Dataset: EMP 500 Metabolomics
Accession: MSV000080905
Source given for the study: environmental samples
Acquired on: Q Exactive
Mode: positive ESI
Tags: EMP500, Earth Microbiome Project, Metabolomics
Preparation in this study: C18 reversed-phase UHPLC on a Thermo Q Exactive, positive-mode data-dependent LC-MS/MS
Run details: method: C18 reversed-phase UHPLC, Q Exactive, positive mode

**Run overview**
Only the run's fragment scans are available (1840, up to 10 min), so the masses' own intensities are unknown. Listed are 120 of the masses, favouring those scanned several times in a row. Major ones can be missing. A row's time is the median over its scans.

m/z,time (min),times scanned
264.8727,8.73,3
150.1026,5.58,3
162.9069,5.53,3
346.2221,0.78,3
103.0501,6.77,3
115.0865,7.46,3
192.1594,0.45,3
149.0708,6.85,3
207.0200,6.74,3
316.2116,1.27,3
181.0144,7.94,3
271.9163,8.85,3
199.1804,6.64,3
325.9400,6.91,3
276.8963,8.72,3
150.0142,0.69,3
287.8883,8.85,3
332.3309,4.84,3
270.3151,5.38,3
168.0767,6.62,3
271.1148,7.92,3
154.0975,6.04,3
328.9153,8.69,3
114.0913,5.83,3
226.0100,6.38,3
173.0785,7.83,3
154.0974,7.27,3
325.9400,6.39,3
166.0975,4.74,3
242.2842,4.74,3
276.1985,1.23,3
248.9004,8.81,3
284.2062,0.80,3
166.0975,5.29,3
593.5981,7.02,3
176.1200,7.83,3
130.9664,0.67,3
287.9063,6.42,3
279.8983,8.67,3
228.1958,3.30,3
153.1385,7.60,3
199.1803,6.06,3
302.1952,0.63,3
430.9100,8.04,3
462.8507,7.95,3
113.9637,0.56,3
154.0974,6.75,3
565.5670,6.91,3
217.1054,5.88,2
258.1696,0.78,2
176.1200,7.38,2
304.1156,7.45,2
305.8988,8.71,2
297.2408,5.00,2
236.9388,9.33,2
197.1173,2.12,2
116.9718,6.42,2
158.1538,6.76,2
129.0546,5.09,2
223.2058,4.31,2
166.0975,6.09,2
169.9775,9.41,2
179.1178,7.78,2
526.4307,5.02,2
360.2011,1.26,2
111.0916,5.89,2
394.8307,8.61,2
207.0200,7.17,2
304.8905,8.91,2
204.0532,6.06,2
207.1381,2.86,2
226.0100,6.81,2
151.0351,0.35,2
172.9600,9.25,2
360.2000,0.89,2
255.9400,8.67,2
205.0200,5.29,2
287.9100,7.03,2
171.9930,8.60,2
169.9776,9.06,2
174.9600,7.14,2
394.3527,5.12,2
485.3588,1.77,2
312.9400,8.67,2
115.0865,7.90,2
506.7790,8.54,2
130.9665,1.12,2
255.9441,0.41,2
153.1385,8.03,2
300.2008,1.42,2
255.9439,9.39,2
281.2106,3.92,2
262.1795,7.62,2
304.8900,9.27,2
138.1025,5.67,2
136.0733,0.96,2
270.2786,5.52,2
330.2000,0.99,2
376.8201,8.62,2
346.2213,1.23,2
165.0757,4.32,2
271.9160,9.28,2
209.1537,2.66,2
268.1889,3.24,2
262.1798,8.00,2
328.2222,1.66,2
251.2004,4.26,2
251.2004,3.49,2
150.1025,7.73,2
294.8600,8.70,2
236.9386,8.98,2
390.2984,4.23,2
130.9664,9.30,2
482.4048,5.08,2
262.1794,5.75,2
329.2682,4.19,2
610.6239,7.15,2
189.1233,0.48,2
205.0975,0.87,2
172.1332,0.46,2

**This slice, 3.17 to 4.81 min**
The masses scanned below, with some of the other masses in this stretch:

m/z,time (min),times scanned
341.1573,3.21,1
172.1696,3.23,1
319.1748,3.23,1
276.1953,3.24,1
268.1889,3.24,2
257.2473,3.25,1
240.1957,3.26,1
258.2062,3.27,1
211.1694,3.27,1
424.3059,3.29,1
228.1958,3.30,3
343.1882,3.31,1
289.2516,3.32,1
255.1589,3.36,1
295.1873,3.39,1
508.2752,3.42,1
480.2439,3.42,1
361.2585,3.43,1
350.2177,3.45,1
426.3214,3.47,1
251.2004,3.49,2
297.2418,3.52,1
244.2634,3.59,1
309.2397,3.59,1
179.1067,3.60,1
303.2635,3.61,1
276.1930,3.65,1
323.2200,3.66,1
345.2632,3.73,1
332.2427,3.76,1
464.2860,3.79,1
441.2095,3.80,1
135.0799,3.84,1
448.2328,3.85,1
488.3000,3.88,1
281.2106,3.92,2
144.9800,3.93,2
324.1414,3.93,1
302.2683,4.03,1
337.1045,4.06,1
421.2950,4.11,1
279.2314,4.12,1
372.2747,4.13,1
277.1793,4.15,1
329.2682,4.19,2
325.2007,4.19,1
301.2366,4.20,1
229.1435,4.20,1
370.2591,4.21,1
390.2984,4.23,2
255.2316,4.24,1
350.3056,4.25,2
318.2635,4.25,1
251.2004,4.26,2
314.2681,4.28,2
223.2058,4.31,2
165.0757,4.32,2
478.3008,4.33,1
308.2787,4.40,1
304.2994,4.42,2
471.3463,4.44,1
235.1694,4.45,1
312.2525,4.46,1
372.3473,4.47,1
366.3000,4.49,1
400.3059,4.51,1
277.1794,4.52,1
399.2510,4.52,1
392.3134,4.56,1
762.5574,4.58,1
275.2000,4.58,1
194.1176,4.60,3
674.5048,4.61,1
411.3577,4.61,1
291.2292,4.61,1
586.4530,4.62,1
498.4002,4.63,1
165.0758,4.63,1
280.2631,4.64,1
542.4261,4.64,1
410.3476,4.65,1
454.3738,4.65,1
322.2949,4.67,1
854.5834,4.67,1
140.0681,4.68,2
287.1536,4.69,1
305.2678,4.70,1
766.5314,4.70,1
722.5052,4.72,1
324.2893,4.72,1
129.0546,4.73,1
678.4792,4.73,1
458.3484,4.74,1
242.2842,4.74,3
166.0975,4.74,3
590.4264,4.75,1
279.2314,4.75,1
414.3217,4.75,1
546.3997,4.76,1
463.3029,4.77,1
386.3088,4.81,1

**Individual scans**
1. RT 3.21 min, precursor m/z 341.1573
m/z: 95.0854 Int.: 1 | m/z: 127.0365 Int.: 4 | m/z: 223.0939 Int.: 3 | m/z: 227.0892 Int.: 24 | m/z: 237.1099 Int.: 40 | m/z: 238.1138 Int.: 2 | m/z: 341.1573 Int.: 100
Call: The ion is C15H26NaO7+. (p = 0.95).
Peaks: 341.1573 precursor | 237.1099 C11H18NaO4+ loss of C4H8O3 | 227.0892 C9H16NaO5+ loss of C6H10O2 | 223.0939 C10H16NaO4+ loss of C5H10O3 | 127.0365 C4H8NaO3+

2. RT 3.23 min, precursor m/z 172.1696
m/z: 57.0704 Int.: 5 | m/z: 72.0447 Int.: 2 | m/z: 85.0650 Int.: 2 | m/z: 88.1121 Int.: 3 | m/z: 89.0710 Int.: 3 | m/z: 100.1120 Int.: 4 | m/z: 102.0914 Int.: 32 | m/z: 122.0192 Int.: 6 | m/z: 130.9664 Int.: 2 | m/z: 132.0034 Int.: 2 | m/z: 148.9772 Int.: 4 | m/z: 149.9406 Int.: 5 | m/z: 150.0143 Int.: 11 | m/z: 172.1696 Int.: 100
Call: C10H22NO+; most likely C10H21NO as [M+H]+. No structure assigned. (p = 0.99).
Peaks: 172.1696 precursor | 102.0914 C5H12NO+ loss of C5H10 | 100.1120 C6H14N+ loss of C4H8O | 88.1121 C5H14N+ loss of C5H8O | 85.0650 C5H9O+ loss of C5H13N | 72.0447 C3H6NO+ loss of C7H16 | 57.0704 C4H9+ loss of C6H13NO

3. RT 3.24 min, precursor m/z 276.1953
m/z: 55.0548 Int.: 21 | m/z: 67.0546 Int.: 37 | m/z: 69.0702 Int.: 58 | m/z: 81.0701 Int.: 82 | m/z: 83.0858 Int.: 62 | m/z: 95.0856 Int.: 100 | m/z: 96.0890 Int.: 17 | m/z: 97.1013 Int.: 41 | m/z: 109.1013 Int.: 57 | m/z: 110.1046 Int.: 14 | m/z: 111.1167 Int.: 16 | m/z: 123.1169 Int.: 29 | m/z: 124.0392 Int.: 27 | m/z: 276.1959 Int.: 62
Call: The ion is C17H26NO2+. (p = 0.95).
Peaks: 276.1959 precursor | 124.0392 C6H6NO2+ loss of C11H20 | 123.1169 C9H15+ loss of C8H11NO2 | 111.1167 C8H15+ loss of C9H11NO2 | 109.1013 C8H13+ loss of C9H13NO2 | 97.1013 C7H13+ loss of C10H13NO2 | 95.0856 C7H11+ loss of C10H15NO2 | 83.0858 C6H11+ loss of C11H15NO2 | 81.0701 C6H9+ loss of C11H17NO2 | 69.0702 C5H9+ | 67.0546 C5H7+ | 55.0548 C4H7+

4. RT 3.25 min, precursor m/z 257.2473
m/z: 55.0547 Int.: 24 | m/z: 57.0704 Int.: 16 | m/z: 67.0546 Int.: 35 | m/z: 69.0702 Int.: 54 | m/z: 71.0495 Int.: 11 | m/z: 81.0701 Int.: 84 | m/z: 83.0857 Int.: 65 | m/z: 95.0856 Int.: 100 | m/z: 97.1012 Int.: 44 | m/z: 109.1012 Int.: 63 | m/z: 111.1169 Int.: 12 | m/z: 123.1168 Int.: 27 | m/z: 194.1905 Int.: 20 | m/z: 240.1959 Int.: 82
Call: The ion is C16H33O2+. (p = 1.00).
Possible structures for C16H32O2 [M+H]+ (probability): 9% 16-hydroxyhexadecan-2-one, CC(=O)CCCCCCCCCCCCCCO | 8% OCCCCCCC=CCCCCCCCCO (in silico) | 83% not listed
Peaks: 123.1168 C9H15+ | 111.1169 C8H15+ loss of C8H18O2 | 109.1012 C8H13+ | 97.1012 C7H13+ loss of C9H20O2 | 95.0856 C7H11+ | 83.0857 C6H11+ loss of C10H22O2 | 81.0701 C6H9+ | 71.0495 C4H7O+ loss of C12H26O | 69.0702 C5H9+ loss of C11H24O2 | 67.0546 C5H7+ | 57.0704 C4H9+ | 55.0547 C4H7+

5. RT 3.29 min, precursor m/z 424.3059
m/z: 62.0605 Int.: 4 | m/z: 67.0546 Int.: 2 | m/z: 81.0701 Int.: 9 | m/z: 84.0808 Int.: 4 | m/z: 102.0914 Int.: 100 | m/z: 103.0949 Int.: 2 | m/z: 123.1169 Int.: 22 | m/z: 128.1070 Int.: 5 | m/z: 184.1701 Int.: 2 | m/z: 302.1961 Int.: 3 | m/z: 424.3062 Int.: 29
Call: The ion is C24H42NO5+. (p = 0.99).
Peaks: 424.3062 precursor | 128.1070 C7H14NO+ | 123.1169 C9H15+ | 102.0914 C5H12NO+ | 81.0701 C6H9+ | 62.0605 C2H8NO+

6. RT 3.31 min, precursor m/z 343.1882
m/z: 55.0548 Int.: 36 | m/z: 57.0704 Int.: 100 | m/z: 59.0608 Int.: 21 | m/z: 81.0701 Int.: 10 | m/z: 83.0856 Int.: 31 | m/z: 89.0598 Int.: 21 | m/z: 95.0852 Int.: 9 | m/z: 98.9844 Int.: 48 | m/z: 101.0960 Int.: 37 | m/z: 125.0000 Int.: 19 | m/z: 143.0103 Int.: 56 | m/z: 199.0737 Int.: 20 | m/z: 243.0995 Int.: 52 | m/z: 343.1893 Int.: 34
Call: C14H32O7P+; most likely C14H31O7P as [M+H]+. No structure assigned. (p = 0.94).
Peaks: 343.1893 precursor | 243.0995 C8H20O6P+ loss of C6H12O | 199.0737 C6H16O5P+ loss of C8H16O2 | 143.0103 C2H8O5P+ | 125.0000 C2H6O4P+ | 101.0960 C6H13O+ | 98.9844 H4O4P+ | 95.0852 C7H11+ | 89.0598 C4H9O2+ | 83.0856 C6H11+ | 81.0701 C6H9+ | 57.0704 C4H9+ | 55.0548 C4H7+

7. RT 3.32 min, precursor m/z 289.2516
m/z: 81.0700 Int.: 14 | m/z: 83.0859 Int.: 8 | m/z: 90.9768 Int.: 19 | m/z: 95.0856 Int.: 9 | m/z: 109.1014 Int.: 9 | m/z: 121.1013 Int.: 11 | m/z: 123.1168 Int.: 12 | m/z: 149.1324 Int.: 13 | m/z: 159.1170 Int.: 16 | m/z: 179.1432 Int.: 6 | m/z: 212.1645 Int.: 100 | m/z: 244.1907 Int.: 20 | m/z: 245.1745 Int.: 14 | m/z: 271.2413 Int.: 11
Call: The ion is C20H33O+. Some main peaks are unassigned, so the spectrum may be mixed.

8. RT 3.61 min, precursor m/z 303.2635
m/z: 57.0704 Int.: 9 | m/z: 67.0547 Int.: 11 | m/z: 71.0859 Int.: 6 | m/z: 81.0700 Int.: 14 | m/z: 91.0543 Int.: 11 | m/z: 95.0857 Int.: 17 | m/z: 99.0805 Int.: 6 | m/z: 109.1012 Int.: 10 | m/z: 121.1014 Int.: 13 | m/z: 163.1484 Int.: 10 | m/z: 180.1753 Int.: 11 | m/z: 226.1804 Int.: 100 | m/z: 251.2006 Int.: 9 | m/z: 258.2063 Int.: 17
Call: Tentatively Gly-C14:0, CCCCCCCCCCCCCC(=O)NCC(=O)O or a related isomer (C16H31NO3, [M+NH4]+). (p = 0.50).
Possible structures for C16H31NO3 [M+NH4]+ (probability): 9% Gly-C14:0, CCCCCCCCCCCCCC(=O)NCC(=O)O | 3% CC(C)NC(=O)CCCCCCCCCCCC(=O)O (in silico) | 88% not listed
Peaks: 258.2063 C14H28NO3+ loss of C2H7N | 226.1804 C13H24NO2+ | 163.1484 C12H19+ | 121.1014 C9H13+ | 109.1012 C8H13+ | 99.0805 C6H11O+ | 95.0857 C7H11+ | 91.0543 C7H7+ | 81.0700 C6H9+ | 71.0859 C5H11+ | 67.0547 C5H7+ | 57.0704 C4H9+

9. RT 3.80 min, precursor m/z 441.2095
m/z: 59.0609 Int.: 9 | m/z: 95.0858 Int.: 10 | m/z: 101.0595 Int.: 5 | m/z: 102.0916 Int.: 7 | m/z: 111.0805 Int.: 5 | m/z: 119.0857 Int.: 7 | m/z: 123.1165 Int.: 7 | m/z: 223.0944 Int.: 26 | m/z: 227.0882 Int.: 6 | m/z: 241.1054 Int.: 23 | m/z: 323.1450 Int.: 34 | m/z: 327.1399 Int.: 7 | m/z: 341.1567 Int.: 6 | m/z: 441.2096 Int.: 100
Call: Tentative composition C20H34NaO9+. (p = 0.61).
Peaks: 441.2096 precursor | 341.1567 C15H26NaO7+ loss of C5H8O2 | 241.1054 C10H18NaO5+ | 227.0882 C9H16NaO5+ | 223.0944 C10H16NaO4+ | 123.1165 C9H15+ | 119.0857 C9H11+ | 111.0805 C7H11O+ | 101.0595 C5H9O2+ | 95.0858 C7H11+

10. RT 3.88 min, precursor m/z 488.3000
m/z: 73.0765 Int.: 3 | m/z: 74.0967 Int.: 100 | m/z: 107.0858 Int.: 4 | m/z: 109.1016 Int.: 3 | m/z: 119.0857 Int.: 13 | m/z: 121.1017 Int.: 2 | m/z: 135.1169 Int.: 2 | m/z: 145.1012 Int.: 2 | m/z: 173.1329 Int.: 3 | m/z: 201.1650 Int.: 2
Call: Ranked ion formulas (unconfirmed): C28H42NO6+ 0.55. If C28H42NO6+: fragments: 119.0857 C9H11+, 74.0967 C4H12N+.

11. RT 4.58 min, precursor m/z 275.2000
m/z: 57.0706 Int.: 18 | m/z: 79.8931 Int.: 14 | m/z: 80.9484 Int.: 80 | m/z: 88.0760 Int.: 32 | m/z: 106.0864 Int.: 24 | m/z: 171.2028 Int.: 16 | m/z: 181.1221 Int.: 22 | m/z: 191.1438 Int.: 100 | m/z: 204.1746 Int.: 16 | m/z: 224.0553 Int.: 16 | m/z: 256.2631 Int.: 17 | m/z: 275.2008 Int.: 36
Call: The ion is C18H27O2+. This scan alone may not settle the call.

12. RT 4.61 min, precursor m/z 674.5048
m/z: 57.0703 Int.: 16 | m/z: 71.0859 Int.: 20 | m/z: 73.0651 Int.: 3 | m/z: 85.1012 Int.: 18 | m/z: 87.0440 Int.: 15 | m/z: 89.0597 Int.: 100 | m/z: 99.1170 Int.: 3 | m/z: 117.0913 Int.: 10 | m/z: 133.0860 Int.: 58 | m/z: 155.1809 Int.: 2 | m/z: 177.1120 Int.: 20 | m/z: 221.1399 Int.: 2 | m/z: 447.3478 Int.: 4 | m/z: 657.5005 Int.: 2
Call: Tentatively CCCCCCCCCCCOCCOCCOCCOCCOCCOCCOCCOCCOCCOCCOCCO or a related isomer (C33H68O12, [M+NH4]+). (p = 0.66). Class: Organooxygen compounds.
Peaks: 177.1120 C8H17O4+ | 133.0860 C6H13O3+ | 117.0913 C6H13O2+ | 89.0597 C4H9O2+ | 87.0440 C4H7O2+ | 85.1012 C6H13+ | 71.0859 C5H11+ | 57.0703 C4H9+

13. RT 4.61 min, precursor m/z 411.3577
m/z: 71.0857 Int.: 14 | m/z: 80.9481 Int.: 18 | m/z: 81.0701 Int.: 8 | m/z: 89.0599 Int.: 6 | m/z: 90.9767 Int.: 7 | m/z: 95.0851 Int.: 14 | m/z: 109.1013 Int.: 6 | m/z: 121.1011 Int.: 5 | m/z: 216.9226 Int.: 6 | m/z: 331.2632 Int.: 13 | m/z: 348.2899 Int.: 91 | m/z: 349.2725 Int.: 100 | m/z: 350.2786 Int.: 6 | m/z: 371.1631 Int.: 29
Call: Tentative composition C24H47N2O3+. This scan alone may not settle the call. Some main peaks are unassigned, so the spectrum may be mixed.

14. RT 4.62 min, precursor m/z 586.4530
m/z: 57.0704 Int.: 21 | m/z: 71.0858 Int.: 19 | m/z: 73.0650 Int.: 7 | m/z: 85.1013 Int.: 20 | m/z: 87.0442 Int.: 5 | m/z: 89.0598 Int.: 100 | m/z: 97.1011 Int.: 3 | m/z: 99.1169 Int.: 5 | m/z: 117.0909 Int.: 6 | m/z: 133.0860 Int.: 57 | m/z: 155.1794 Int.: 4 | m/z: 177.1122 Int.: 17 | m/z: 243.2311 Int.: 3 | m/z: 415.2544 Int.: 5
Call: Tentatively CCCCCCCCCCCOCCOCCOCCOCCOCCOCCOCCOCCOCCO or a related isomer (C29H60O10, [M+NH4]+). (p = 0.62). Class: Organooxygen compounds.
Peaks: 415.2544 C18H39O10+ loss of C11H25N | 177.1122 C8H17O4+ | 133.0860 C6H13O3+ | 117.0909 C6H13O2+ | 99.1169 C7H15+ | 89.0598 C4H9O2+ | 87.0442 C4H7O2+ | 85.1013 C6H13+ | 73.0650 C4H9O+ | 71.0858 C5H11+ | 57.0704 C4H9+

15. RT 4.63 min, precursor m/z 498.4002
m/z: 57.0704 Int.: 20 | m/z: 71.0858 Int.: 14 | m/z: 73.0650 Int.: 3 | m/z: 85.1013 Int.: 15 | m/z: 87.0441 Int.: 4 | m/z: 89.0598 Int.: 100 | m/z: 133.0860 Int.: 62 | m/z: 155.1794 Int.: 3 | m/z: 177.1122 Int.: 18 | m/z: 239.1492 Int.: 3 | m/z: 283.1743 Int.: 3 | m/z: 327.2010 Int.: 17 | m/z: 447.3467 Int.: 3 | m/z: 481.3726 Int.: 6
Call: Tentatively CCCCCCCCCCCOCCOCCOCCOCCOCCOCCOCCO or a related isomer (C25H52O8, [M+NH4]+). (p = 0.70). Class: Organooxygen compounds.
Peaks: 481.3726 C25H53O8+ loss of NH3 | 327.2010 C14H31O8+ loss of C11H25N | 177.1122 C8H17O4+ | 133.0860 C6H13O3+ | 89.0598 C4H9O2+ | 87.0441 C4H7O2+ | 85.1013 C6H13+ | 71.0858 C5H11+ | 57.0704 C4H9+

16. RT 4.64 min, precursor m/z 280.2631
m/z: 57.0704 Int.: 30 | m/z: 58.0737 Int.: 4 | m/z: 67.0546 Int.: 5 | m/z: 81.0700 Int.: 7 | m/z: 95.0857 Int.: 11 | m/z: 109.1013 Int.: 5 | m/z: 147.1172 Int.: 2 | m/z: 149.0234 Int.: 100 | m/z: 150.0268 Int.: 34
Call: Tentative composition C18H34NO+. Some main peaks are unassigned, so the spectrum may be mixed.

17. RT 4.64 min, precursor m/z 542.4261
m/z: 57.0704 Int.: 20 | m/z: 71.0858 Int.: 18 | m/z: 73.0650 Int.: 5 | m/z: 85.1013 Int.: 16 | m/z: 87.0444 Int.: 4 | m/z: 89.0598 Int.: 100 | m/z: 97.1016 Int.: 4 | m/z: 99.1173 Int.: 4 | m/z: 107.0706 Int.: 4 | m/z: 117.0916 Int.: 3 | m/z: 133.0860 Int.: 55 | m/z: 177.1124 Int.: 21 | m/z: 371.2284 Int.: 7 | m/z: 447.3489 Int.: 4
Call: Tentatively CCCCCCCCCCCOCCOCCOCCOCCOCCOCCOCCOCCO or a related isomer (C27H56O9, [M+NH4]+). (p = 0.61). Class: Organooxygen compounds.
Peaks: 371.2284 C16H35O9+ loss of C11H25N | 177.1124 C8H17O4+ | 133.0860 C6H13O3+ | 89.0598 C4H9O2+ | 87.0444 C4H7O2+ | 85.1013 C6H13+ | 73.0650 C4H9O+ | 71.0858 C5H11+ | 57.0704 C4H9+

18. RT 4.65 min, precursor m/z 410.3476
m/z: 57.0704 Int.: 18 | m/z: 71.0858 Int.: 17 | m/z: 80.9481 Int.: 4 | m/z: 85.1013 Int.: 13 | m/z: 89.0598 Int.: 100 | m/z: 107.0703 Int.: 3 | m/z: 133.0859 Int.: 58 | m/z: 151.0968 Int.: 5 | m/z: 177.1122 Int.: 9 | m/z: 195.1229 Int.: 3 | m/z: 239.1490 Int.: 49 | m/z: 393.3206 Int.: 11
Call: Tentatively 2-[2-[2-[2-(2-undecoxyethoxy)ethoxy]ethoxy]ethoxy]ethanol, CCCCCCCCCCCOCCOCCOCCOCCOCCO or a related isomer (C21H44O6, [M+NH4]+). (p = 0.58).
Peaks: 393.3206 C21H45O6+ loss of NH3 | 239.1490 C10H23O6+ loss of C11H25N | 151.0968 C6H15O4+ | 85.1013 C6H13+ | 71.0858 C5H11+ | 57.0704 C4H9+

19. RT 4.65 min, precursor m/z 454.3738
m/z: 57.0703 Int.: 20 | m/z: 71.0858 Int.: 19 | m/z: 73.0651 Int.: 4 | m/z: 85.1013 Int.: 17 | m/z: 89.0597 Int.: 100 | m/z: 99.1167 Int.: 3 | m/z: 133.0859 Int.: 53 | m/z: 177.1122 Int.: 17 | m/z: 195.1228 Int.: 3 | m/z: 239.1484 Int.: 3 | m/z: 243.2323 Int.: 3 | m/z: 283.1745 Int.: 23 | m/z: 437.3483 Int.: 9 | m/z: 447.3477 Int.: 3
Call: Tentatively CCCCCCCCCCCOCCOCCOCCOCCOCCOCCO or a related isomer (C23H48O7, [M+NH4]+). (p = 0.67). Class: Organooxygen compounds.
Peaks: 437.3483 C23H49O7+ loss of NH3 | 283.1745 C12H27O7+ loss of C11H25N | 177.1122 C8H17O4+ | 133.0859 C6H13O3+ | 89.0597 C4H9O2+ | 85.1013 C6H13+ | 73.0651 C4H9O+ | 71.0858 C5H11+ | 57.0703 C4H9+

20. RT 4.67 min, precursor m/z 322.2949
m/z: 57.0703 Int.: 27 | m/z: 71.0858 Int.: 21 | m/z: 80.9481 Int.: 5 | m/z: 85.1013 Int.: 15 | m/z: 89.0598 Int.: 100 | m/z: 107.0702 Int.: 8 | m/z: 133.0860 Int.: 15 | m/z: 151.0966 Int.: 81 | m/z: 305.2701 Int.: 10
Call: Likely 2-[2-(2-undecoxyethoxy)ethoxy]ethanol, CCCCCCCCCCCOCCOCCOCCO or a close isomer (C17H36O4, [M+NH4]+). (p = 0.72). Class: Organooxygen compounds.
Peaks: 305.2701 C17H37O4+ loss of NH3 | 151.0966 C6H15O4+ loss of C11H25N | 107.0702 C4H11O3+ | 85.1013 C6H13+ | 71.0858 C5H11+ | 57.0703 C4H9+

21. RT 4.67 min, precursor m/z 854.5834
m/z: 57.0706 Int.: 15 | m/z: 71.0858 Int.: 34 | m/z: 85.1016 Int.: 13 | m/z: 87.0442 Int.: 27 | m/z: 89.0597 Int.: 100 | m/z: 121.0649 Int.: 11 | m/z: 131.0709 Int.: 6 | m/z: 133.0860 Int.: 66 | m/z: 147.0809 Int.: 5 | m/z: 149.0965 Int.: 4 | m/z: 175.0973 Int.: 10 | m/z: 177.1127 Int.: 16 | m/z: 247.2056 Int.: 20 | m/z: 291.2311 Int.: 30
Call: Tentatively CCCCCCCCCc1ccc(OCCOCCOCCOCCOCCOCCOCCOCCOCCOCCOCCOCCOCCOCCO)cc1 or a related isomer (C43H80O15, [M+NH4]+). (p = 0.52).
Possible structures for C43H80O15 [M+NH4]+ (probability): 33% CCCCCCCCCc1ccc(OCCOCCOCCOCCOCCOCCOCCOCCOCCOCCOCCOCCOCCOCCO)cc1 | 6% CCC(C)CCC(CC)c1ccc(OCCOCCOCCOCCOCCOCCOCCOCCOCCOCCOCCOCCOCCOCCO)cc1 | 4% CCCCCCC(C)(C)c1ccc(OCCOCCOCCOCCOCCOCCOCCOCCOCCOCCOCCOCCOCCOCCO)cc1 | 57% not listed
Peaks: 291.2311 C19H31O2+ | 247.2056 C17H27O+ | 177.1127 C8H17O4+ | 175.0973 C8H15O4+ | 149.0965 C10H13O+ | 147.0809 C10H11O+ | 133.0860 C6H13O3+ | 131.0709 C6H11O3+ | 121.0649 C8H9O+ | 89.0597 C4H9O2+ | 87.0442 C4H7O2+ | 85.1016 C6H13+ | 71.0858 C5H11+ | 57.0706 C4H9+

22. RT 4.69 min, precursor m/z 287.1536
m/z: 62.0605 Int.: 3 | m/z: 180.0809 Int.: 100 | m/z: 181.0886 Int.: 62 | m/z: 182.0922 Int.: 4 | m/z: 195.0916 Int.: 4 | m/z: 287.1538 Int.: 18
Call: C20H19N2+; most likely C20H18N2 as [M+H]+. No structure assigned. (p = 0.72).
Peaks: 287.1538 precursor | 195.0916 C13H11N2+ loss of C7H8 | 181.0886 C13H11N+• | 180.0809 C13H10N+ loss of C7H9N

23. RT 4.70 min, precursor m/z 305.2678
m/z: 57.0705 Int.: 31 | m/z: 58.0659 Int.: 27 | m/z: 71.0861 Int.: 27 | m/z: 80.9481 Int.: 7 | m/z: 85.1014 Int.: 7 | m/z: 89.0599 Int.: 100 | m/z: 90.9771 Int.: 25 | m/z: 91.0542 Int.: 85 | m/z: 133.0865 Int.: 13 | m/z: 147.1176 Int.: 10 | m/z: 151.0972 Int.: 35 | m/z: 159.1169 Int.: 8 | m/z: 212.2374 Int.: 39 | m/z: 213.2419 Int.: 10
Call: Elutes with scan 20, and the two masses fit one molecule, C17H36O4, as [M+NH4]+ there and [M+H]+ here. Tentatively 2-[2-(2-undecoxyethoxy)ethoxy]ethanol, CCCCCCCCCCCOCCOCCOCCO or a related isomer (C17H36O4, [M+H]+). (p = 0.64).
Peaks: 151.0972 C6H15O4+ loss of C11H22 | 147.1176 C11H15+ | 91.0542 C7H7+ | 85.1014 C6H13+ | 71.0861 C5H11+ | 57.0705 C4H9+

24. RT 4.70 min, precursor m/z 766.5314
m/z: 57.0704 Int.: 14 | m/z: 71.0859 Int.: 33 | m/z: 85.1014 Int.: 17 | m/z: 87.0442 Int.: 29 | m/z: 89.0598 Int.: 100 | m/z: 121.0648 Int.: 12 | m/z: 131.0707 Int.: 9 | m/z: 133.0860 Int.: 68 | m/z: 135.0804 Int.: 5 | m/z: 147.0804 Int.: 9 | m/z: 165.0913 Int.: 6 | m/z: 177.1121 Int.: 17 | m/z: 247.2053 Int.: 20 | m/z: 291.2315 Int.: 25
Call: Tentatively CCCCCCCCCc1ccc(OCCOCCOCCOCCOCCOCCOCCOCCOCCOCCOCCOCCO)cc1 or a related isomer (C39H72O13, [M+NH4]+). (p = 0.52).
Possible structures for C39H72O13 [M+NH4]+ (probability): 33% CCCCCCCCCc1ccc(OCCOCCOCCOCCOCCOCCOCCOCCOCCOCCOCCOCCO)cc1 | 4% CCCCCCC(C)(C)c1ccc(OCCOCCOCCOCCOCCOCCOCCOCCOCCOCCOCCOCCO)cc1 | 63% not listed
Peaks: 291.2315 C19H31O2+ | 247.2053 C17H27O+ | 177.1121 C8H17O4+ | 165.0913 C10H13O2+ | 147.0804 C10H11O+ | 135.0804 C9H11O+ | 133.0860 C6H13O3+ | 131.0707 C6H11O3+ | 121.0648 C8H9O+ | 89.0598 C4H9O2+ | 87.0442 C4H7O2+ | 85.1014 C6H13+ | 71.0859 C5H11+ | 57.0704 C4H9+

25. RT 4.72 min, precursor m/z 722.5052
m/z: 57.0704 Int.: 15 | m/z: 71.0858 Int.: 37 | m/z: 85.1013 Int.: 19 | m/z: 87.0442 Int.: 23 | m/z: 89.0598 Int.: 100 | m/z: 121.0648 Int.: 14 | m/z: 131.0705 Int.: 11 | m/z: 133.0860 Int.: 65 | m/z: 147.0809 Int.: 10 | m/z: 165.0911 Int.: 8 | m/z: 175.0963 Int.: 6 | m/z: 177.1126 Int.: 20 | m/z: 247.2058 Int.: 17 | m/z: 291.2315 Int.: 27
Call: Tentatively CCCCCCCCCc1ccc(OCCOCCOCCOCCOCCOCCOCCOCCOCCOCCOCCO)cc1 or a related isomer (C37H68O12, [M+NH4]+). (p = 0.53). Class: Phenol ethers.
Possible structures for C37H68O12 [M+NH4]+ (probability): 37% CCCCCCCCCc1ccc(OCCOCCOCCOCCOCCOCCOCCOCCOCCOCCOCCO)cc1 | 11% CCCCCCC(C)(C)c1ccc(OCCOCCOCCOCCOCCOCCOCCOCCOCCOCCOCCO)cc1 | 6% CCC(C)CCC(CC)c1ccc(OCCOCCOCCOCCOCCOCCOCCOCCOCCOCCOCCO)cc1 | 46% not listed
Peaks: 291.2315 C19H31O2+ | 247.2058 C17H27O+ | 177.1126 C8H17O4+ | 175.0963 C8H15O4+ | 165.0911 C10H13O2+ | 147.0809 C10H11O+ | 133.0860 C6H13O3+ | 131.0705 C6H11O3+ | 121.0648 C8H9O+ | 89.0598 C4H9O2+ | 87.0442 C4H7O2+ | 85.1013 C6H13+ | 71.0858 C5H11+ | 57.0704 C4H9+

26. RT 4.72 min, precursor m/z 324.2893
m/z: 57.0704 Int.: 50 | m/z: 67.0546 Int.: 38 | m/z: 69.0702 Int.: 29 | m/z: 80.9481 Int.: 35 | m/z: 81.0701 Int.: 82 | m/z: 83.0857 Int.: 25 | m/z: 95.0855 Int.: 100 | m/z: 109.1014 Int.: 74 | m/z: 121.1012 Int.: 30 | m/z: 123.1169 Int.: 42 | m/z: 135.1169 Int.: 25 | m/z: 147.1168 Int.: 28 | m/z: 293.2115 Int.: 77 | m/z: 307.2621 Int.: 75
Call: C20H38NO2+; most likely C20H34O2 as [M+NH4]+. No structure assigned. (p = 0.83).
Peaks: 307.2621 C20H35O2+ loss of NH3 | 147.1168 C11H15+ | 135.1169 C10H15+ loss of C10H23NO2 | 123.1169 C9H15+ | 121.1012 C9H13+ | 109.1014 C8H13+ | 95.0855 C7H11+ | 83.0857 C6H11+ | 81.0701 C6H9+ | 69.0702 C5H9+ | 67.0546 C5H7+ | 57.0704 C4H9+

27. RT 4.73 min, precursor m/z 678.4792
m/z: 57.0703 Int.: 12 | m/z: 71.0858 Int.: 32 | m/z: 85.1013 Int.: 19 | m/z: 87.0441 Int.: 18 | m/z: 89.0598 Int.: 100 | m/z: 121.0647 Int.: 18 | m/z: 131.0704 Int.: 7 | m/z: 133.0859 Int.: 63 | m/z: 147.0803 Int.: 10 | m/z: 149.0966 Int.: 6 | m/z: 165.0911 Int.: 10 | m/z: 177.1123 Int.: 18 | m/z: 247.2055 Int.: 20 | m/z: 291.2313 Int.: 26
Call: Tentatively CCCCCCCCCc1ccc(OCCOCCOCCOCCOCCOCCOCCOCCOCCOCCO)cc1 or a related isomer (C35H64O11, [M+NH4]+). (p = 0.52).
Possible structures for C35H64O11 [M+NH4]+ (probability): 18% CCCCCCCCCc1ccc(OCCOCCOCCOCCOCCOCCOCCOCCOCCOCCO)cc1 | 14% CCCCCCC(C)(C)c1ccc(OCCOCCOCCOCCOCCOCCOCCOCCOCCOCCO)cc1 | 6% CC(C)CC(C)CC(C)c1ccc(OCCOCCOCCOCCOCCOCCOCCOCCOCCOCCO)cc1 | 62% not listed
Peaks: 291.2313 C19H31O2+ | 247.2055 C17H27O+ | 177.1123 C8H17O4+ | 165.0911 C10H13O2+ | 149.0966 C10H13O+ | 147.0803 C10H11O+ | 133.0859 C6H13O3+ | 131.0704 C6H11O3+ | 121.0647 C8H9O+ | 89.0598 C4H9O2+ | 87.0441 C4H7O2+ | 85.1013 C6H13+ | 71.0858 C5H11+ | 57.0703 C4H9+

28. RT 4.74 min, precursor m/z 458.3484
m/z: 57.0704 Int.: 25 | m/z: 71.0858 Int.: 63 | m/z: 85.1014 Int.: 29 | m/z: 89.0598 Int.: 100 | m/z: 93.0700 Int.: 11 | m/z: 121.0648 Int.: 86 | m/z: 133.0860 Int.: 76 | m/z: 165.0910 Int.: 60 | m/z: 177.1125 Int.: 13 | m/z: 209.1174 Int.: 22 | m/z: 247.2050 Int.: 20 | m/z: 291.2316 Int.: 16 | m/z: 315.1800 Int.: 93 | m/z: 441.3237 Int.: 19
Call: C25H48NO6+; most likely C25H44O6 as [M+NH4]+. No structure assigned. (p = 0.98). Class: Benzene and substituted derivatives.
Possible structures for C25H44O6 [M+NH4]+ (probability): 28% CCCCCCC(C)(C)c1ccc(OCCOCCOCCOCCOCCO)cc1 | 14% CCCCCCCCCc1ccc(OCCOCCOCCOCCOCCO)cc1 | 58% not listed
Peaks: 315.1800 C16H27O6+ loss of C9H21N | 247.2050 C17H27O+ | 209.1174 C12H17O3+ | 165.0910 C10H13O2+ | 121.0648 C8H9O+ | 93.0700 C7H9+ | 85.1014 C6H13+ | 71.0858 C5H11+ | 57.0704 C4H9+

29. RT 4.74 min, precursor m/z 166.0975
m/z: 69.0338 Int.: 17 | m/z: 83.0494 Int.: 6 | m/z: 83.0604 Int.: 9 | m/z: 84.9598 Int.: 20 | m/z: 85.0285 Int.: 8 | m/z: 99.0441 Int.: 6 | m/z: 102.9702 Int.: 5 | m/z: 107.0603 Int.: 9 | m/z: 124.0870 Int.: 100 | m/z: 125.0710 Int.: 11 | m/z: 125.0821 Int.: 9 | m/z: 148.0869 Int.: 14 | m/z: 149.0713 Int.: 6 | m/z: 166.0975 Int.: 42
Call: C8H12N3O+; most likely C8H11N3O as [M+H]+. No structure assigned. (p = 0.78).
Peaks: 166.0975 precursor | 149.0713 C8H9N2O+ loss of NH3 | 148.0869 C8H10N3+ loss of H2O | 125.0710 C6H9N2O+ loss of C2H3N | 124.0870 C6H10N3+ loss of C2H2O | 107.0603 C6H7N2+ loss of C2H5NO | 83.0604 C4H7N2+ loss of C4H5NO | 83.0494 C5H7O+ loss of C3H5N3 | 69.0338 C4H5O+ loss of C4H7N3

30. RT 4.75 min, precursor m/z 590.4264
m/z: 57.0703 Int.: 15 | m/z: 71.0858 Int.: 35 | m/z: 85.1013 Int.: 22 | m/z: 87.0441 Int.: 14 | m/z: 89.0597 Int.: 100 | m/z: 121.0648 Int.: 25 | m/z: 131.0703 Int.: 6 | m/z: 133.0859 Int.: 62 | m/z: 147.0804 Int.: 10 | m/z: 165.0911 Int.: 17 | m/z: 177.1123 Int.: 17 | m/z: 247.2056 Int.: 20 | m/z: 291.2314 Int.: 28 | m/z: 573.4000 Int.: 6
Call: Tentatively CCCCCCCCCc1ccc(OCCOCCOCCOCCOCCOCCOCCOCCO)cc1 or a related isomer (C31H56O9, [M+NH4]+). (p = 0.52). Class: Phenol ethers.
Possible structures for C31H56O9 [M+NH4]+ (probability): 30% CCCCCCCCCc1ccc(OCCOCCOCCOCCOCCOCCOCCOCCO)cc1 | 20% CCCCCCC(C)(C)c1ccc(OCCOCCOCCOCCOCCOCCOCCOCCO)cc1 | 50% not listed
Peaks: 573.4000 C31H57O9+ loss of NH3 | 291.2314 C19H31O2+ | 247.2056 C17H27O+ | 165.0911 C10H13O2+ | 147.0804 C10H11O+ | 131.0703 C6H11O3+ | 121.0648 C8H9O+ | 87.0441 C4H7O2+ | 85.1013 C6H13+ | 71.0858 C5H11+ | 57.0703 C4H9+

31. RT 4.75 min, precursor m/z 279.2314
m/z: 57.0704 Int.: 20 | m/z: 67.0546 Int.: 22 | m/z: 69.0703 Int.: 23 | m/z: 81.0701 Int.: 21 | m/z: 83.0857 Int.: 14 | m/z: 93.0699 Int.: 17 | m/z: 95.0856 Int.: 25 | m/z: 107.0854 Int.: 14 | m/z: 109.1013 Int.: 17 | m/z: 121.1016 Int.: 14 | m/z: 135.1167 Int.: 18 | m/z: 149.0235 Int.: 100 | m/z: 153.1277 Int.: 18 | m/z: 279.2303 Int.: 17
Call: The ion is C18H31O2+. (p = 1.00). Class: Fatty Acyls.
Peaks: 279.2303 precursor | 153.1277 C10H17O+ loss of C8H14O | 135.1167 C10H15+ loss of C8H16O2 | 121.1016 C9H13+ loss of C9H18O2 | 109.1013 C8H13+ loss of C10H18O2 | 107.0854 C8H11+ loss of C10H20O2 | 95.0856 C7H11+ loss of C11H20O2 | 93.0699 C7H9+ loss of C11H22O2 | 83.0857 C6H11+ loss of C12H20O2 | 81.0701 C6H9+ loss of C12H22O2 | 69.0703 C5H9+ | 67.0546 C5H7+ | 57.0704 C4H9+

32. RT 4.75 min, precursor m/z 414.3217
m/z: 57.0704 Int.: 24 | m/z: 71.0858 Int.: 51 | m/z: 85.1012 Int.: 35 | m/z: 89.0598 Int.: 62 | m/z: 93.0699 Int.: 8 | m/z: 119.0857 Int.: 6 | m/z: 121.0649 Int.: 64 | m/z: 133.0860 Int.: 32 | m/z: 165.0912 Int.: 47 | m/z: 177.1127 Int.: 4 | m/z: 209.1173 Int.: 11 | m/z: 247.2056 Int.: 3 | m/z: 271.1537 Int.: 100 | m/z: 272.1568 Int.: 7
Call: Tentatively nonoxynol 4, CCCCCCCCCc1ccc(OCCOCCOCCOCCO)cc1 or a related isomer (C23H40O5, [M+NH4]+). (p = 0.51).
Peaks: 271.1537 C14H23O5+ loss of C9H21N | 209.1173 C12H17O3+ | 165.0912 C10H13O2+ | 121.0649 C8H9O+ | 119.0857 C9H11+ | 93.0699 C7H9+ | 85.1012 C6H13+ | 71.0858 C5H11+ | 57.0704 C4H9+

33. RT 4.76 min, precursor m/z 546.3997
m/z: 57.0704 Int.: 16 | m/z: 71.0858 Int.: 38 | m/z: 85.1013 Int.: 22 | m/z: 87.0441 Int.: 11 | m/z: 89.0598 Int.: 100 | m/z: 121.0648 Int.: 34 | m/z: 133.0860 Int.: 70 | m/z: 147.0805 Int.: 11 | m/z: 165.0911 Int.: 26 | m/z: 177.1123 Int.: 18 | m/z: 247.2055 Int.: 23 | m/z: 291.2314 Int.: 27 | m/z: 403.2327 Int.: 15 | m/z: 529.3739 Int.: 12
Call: Tentatively CCCCCCCCCc1ccc(OCCOCCOCCOCCOCCOCCOCCO)cc1 or a related isomer (C29H52O8, [M+NH4]+). (p = 0.52). Class: Benzene and substituted derivatives.
Possible structures for C29H52O8 [M+NH4]+ (probability): 22% CCCCCCCCCc1ccc(OCCOCCOCCOCCOCCOCCOCCO)cc1 | 18% CCCCCCC(C)(C)c1ccc(OCCOCCOCCOCCOCCOCCOCCO)cc1 | 60% not listed
Peaks: 529.3739 C29H53O8+ loss of NH3 | 403.2327 C20H35O8+ loss of C9H21N | 291.2314 C19H31O2+ | 247.2055 C17H27O+ | 165.0911 C10H13O2+ | 147.0805 C10H11O+ | 121.0648 C8H9O+ | 87.0441 C4H7O2+ | 85.1013 C6H13+ | 71.0858 C5H11+ | 57.0704 C4H9+

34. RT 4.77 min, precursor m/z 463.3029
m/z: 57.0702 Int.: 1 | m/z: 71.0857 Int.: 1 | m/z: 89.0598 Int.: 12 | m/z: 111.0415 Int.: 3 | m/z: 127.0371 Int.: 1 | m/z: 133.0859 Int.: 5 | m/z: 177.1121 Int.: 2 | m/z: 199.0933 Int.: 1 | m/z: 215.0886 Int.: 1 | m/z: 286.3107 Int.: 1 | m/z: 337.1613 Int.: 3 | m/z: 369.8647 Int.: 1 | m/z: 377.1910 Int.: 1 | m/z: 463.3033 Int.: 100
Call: Elutes with scan 28, and together they fit one molecule, C25H44O6, as [M+NH4]+ there and [M+Na]+ here. Tentatively CCCCCCCCCc1ccc(OCCOCCOCCOCCOCCO)cc1 or a related isomer (C25H44O6, [M+Na]+). (p = 0.51). Class: Benzene and substituted derivatives. Another ion of the same compound would help confirm this.
Peaks: 463.3033 precursor | 337.1613 C16H26NaO6+ loss of C9H18 | 215.0886 C8H16NaO5+ | 199.0933 C8H16NaO4+ | 127.0371 C4H8NaO3+ | 111.0415 C4H8NaO2+ | 71.0857 C5H11+ | 57.0702 C4H9+

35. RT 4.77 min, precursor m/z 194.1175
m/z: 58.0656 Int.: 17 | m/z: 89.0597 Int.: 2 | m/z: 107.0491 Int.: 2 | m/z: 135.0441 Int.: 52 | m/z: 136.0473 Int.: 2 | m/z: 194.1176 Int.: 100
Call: C11H16NO2+; most likely C11H16NO2 as [M]+. No structure assigned. (p = 0.88).
Possible structures for C11H16NO2 [M]+ (probability): 57% (4-carboxyphenyl)methyl-trimethylazanium, C[N+](C)(C)Cc1ccc(C(=O)O)cc1 | 6% (3-carboxyphenyl)methyl-trimethylazanium, C[N+](C)(C)Cc1cccc(C(=O)O)c1 | 37% not listed
Peaks: 194.1176 precursor | 135.0441 C8H7O2+ loss of C3H9N | 107.0491 C7H7O+ loss of C4H9NO | 58.0656 C3H8N+ loss of C8H8O2

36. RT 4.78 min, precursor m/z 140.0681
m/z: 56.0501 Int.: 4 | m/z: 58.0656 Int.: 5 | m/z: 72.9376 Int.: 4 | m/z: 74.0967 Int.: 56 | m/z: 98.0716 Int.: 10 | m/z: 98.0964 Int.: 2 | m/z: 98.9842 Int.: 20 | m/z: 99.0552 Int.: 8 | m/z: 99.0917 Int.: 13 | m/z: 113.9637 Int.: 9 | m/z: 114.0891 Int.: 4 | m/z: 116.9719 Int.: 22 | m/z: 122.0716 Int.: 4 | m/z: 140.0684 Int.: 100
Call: By mass alone: 99.0552 C4H7N2O+, 58.0656 C3H8N+, 56.0501 C3H6N+.

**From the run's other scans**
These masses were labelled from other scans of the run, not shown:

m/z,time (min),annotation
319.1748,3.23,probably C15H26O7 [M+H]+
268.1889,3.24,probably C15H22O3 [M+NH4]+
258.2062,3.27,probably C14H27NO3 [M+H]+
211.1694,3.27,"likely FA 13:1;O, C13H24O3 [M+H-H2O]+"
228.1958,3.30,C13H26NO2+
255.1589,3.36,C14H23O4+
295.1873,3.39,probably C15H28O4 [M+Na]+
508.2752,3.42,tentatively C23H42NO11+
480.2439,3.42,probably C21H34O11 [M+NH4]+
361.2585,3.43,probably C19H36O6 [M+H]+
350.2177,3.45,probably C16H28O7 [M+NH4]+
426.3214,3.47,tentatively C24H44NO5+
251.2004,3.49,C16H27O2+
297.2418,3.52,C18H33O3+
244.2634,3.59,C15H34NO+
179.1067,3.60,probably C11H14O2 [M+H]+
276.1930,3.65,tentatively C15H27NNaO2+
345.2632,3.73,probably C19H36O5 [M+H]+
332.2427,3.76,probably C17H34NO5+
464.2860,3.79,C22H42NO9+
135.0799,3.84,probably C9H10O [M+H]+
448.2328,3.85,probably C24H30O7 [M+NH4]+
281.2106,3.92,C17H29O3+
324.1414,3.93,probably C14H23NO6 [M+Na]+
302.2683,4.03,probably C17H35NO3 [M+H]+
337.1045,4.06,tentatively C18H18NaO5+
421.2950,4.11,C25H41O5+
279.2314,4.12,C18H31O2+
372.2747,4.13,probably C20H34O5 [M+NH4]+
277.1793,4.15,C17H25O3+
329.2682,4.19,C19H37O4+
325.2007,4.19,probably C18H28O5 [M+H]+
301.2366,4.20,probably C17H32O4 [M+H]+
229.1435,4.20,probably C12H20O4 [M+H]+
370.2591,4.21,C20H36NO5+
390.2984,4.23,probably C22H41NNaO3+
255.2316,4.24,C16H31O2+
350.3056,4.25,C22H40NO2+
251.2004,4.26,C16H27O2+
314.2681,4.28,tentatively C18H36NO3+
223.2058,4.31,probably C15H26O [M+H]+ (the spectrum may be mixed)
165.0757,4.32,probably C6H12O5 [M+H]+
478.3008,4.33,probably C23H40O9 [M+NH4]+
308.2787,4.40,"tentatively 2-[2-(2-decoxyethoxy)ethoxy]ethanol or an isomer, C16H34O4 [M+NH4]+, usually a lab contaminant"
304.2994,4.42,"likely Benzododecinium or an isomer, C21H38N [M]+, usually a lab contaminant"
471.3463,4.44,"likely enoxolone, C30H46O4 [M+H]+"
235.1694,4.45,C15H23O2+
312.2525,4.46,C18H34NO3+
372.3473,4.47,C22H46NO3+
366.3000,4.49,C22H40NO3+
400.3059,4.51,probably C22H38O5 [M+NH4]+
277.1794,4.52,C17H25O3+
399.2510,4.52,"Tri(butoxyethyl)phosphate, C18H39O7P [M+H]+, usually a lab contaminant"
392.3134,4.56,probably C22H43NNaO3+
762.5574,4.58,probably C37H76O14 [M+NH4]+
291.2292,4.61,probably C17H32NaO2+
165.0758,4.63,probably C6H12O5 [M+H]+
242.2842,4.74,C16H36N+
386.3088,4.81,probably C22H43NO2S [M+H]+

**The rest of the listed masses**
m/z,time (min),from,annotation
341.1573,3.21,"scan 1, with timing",probably [M+Na]+ of the molecule that gives 319.1748 (C15H26O7)
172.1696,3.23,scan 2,probably C10H21NO [M+H]+
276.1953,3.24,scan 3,C17H26NO2+
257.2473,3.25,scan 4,C16H33O2+
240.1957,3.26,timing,probably [M+H-H2O]+ of the molecule that gives 258.2062 (C14H27NO3)
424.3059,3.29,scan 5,C24H42NO5+
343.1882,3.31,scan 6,probably C14H31O7P [M+H]+
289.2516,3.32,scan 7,probably C20H33O+ (the spectrum may be mixed)
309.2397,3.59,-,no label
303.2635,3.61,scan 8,"tentatively Gly-C14:0 or an isomer, C16H31NO3 [M+NH4]+"
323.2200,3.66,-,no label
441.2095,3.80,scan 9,tentatively C20H34NaO9+
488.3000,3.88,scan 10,no label
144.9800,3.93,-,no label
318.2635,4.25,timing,probably [M+NH4]+ of the molecule that gives 301.2366 (C17H32O4)
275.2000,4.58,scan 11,probably C18H27O2+
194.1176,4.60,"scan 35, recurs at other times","probably C11H16NO2 [M]+ (perhaps background, or a peak's tail)"
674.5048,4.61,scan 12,"tentatively CCCCCCCCCCCOCCOCCOCCOCCOCCOCCOCCOCCOCCOCCOCCO or an isomer, C33H68O12 [M+NH4]+, usually a lab contaminant"
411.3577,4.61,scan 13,tentatively C24H47N2O3+ (the spectrum may be mixed)
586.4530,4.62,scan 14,"tentatively CCCCCCCCCCCOCCOCCOCCOCCOCCOCCOCCOCCOCCO or an isomer, C29H60O10 [M+NH4]+, usually a lab contaminant"
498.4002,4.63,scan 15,"tentatively CCCCCCCCCCCOCCOCCOCCOCCOCCOCCOCCO or an isomer, C25H52O8 [M+NH4]+, usually a lab contaminant"
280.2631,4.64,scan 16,tentatively C18H34NO+ (the spectrum may be mixed)
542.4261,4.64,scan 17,"tentatively CCCCCCCCCCCOCCOCCOCCOCCOCCOCCOCCOCCO or an isomer, C27H56O9 [M+NH4]+, usually a lab contaminant"
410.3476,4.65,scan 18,"tentatively 2-[2-[2-[2-(2-undecoxyethoxy)ethoxy]ethoxy]ethoxy]ethanol or an isomer, C21H44O6 [M+NH4]+, usually a lab contaminant"
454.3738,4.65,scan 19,"tentatively CCCCCCCCCCCOCCOCCOCCOCCOCCOCCO or an isomer, C23H48O7 [M+NH4]+, usually a lab contaminant"
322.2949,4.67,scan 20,"likely 2-[2-(2-undecoxyethoxy)ethoxy]ethanol or an isomer, C17H36O4 [M+NH4]+, usually a lab contaminant"
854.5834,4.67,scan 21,"tentatively CCCCCCCCCc1ccc(OCCOCCOCCOCCOCCOCCOCCOCCOCCOCCOCCOCCOCCOCCO)cc1 or an isomer, C43H80O15 [M+NH4]+, usually a lab contaminant"
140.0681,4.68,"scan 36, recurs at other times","no label (perhaps background, or a peak's tail)"
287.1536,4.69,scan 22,probably C20H18N2 [M+H]+
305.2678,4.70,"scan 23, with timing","probably [M+H]+ of the molecule that gives 322.2949 (likely 2-[2-(2-undecoxyethoxy)ethoxy]ethanol or an isomer), usually a lab contaminant"
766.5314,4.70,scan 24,"tentatively CCCCCCCCCc1ccc(OCCOCCOCCOCCOCCOCCOCCOCCOCCOCCOCCOCCO)cc1 or an isomer, C39H72O13 [M+NH4]+, usually a lab contaminant"
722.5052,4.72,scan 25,"tentatively CCCCCCCCCc1ccc(OCCOCCOCCOCCOCCOCCOCCOCCOCCOCCOCCO)cc1 or an isomer, C37H68O12 [M+NH4]+, usually a lab contaminant"
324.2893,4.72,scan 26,probably C20H34O2 [M+NH4]+
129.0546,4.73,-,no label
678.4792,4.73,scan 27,"tentatively CCCCCCCCCc1ccc(OCCOCCOCCOCCOCCOCCOCCOCCOCCOCCO)cc1 or an isomer, C35H64O11 [M+NH4]+, usually a lab contaminant"
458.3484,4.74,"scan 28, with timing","probably [M+NH4]+ of the molecule that gives 463.3029 (tentatively CCCCCCCCCc1ccc(OCCOCCOCCOCCOCCO)cc1 or an isomer), usually a lab contaminant"
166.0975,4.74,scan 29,probably C8H11N3O [M+H]+
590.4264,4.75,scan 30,"tentatively CCCCCCCCCc1ccc(OCCOCCOCCOCCOCCOCCOCCOCCO)cc1 or an isomer, C31H56O9 [M+NH4]+, usually a lab contaminant"
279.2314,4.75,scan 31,C18H31O2+
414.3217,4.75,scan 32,"tentatively nonoxynol 4 or an isomer, C23H40O5 [M+NH4]+, usually a lab contaminant"
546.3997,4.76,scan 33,"tentatively CCCCCCCCCc1ccc(OCCOCCOCCOCCOCCOCCOCCO)cc1 or an isomer, C29H52O8 [M+NH4]+, usually a lab contaminant"
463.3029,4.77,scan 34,"tentatively CCCCCCCCCc1ccc(OCCOCCOCCOCCOCCO)cc1 or an isomer, C25H44O6 [M+Na]+, usually a lab contaminant"

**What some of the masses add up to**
- At 3.23 min, 2 masses probably come from one molecule, C15H26O7: 319.1748 [M+H]+ and 341.1573 [M+Na]+.
- At 3.27 min, 2 masses probably come from one molecule, C14H27NO3: 258.2062 [M+H]+ and 240.1957 [M+H-H2O]+.
- At 4.20 min, 2 masses probably come from one molecule, C17H32O4: 301.2366 [M+H]+ and 318.2635 [M+NH4]+.
- At 4.67 min, 2 masses probably come from one molecule, likely 2-[2-(2-undecoxyethoxy)ethoxy]ethanol or an isomer (C17H36O4), usually a lab contaminant: 322.2949 [M+NH4]+ and 305.2678 [M+H]+.
- At 4.77 min, 2 masses probably come from one molecule, tentatively CCCCCCCCCc1ccc(OCCOCCOCCOCCOCCO)cc1 or an isomer (C25H44O6), usually a lab contaminant: 463.3029 [M+Na]+ and 458.3484 [M+NH4]+.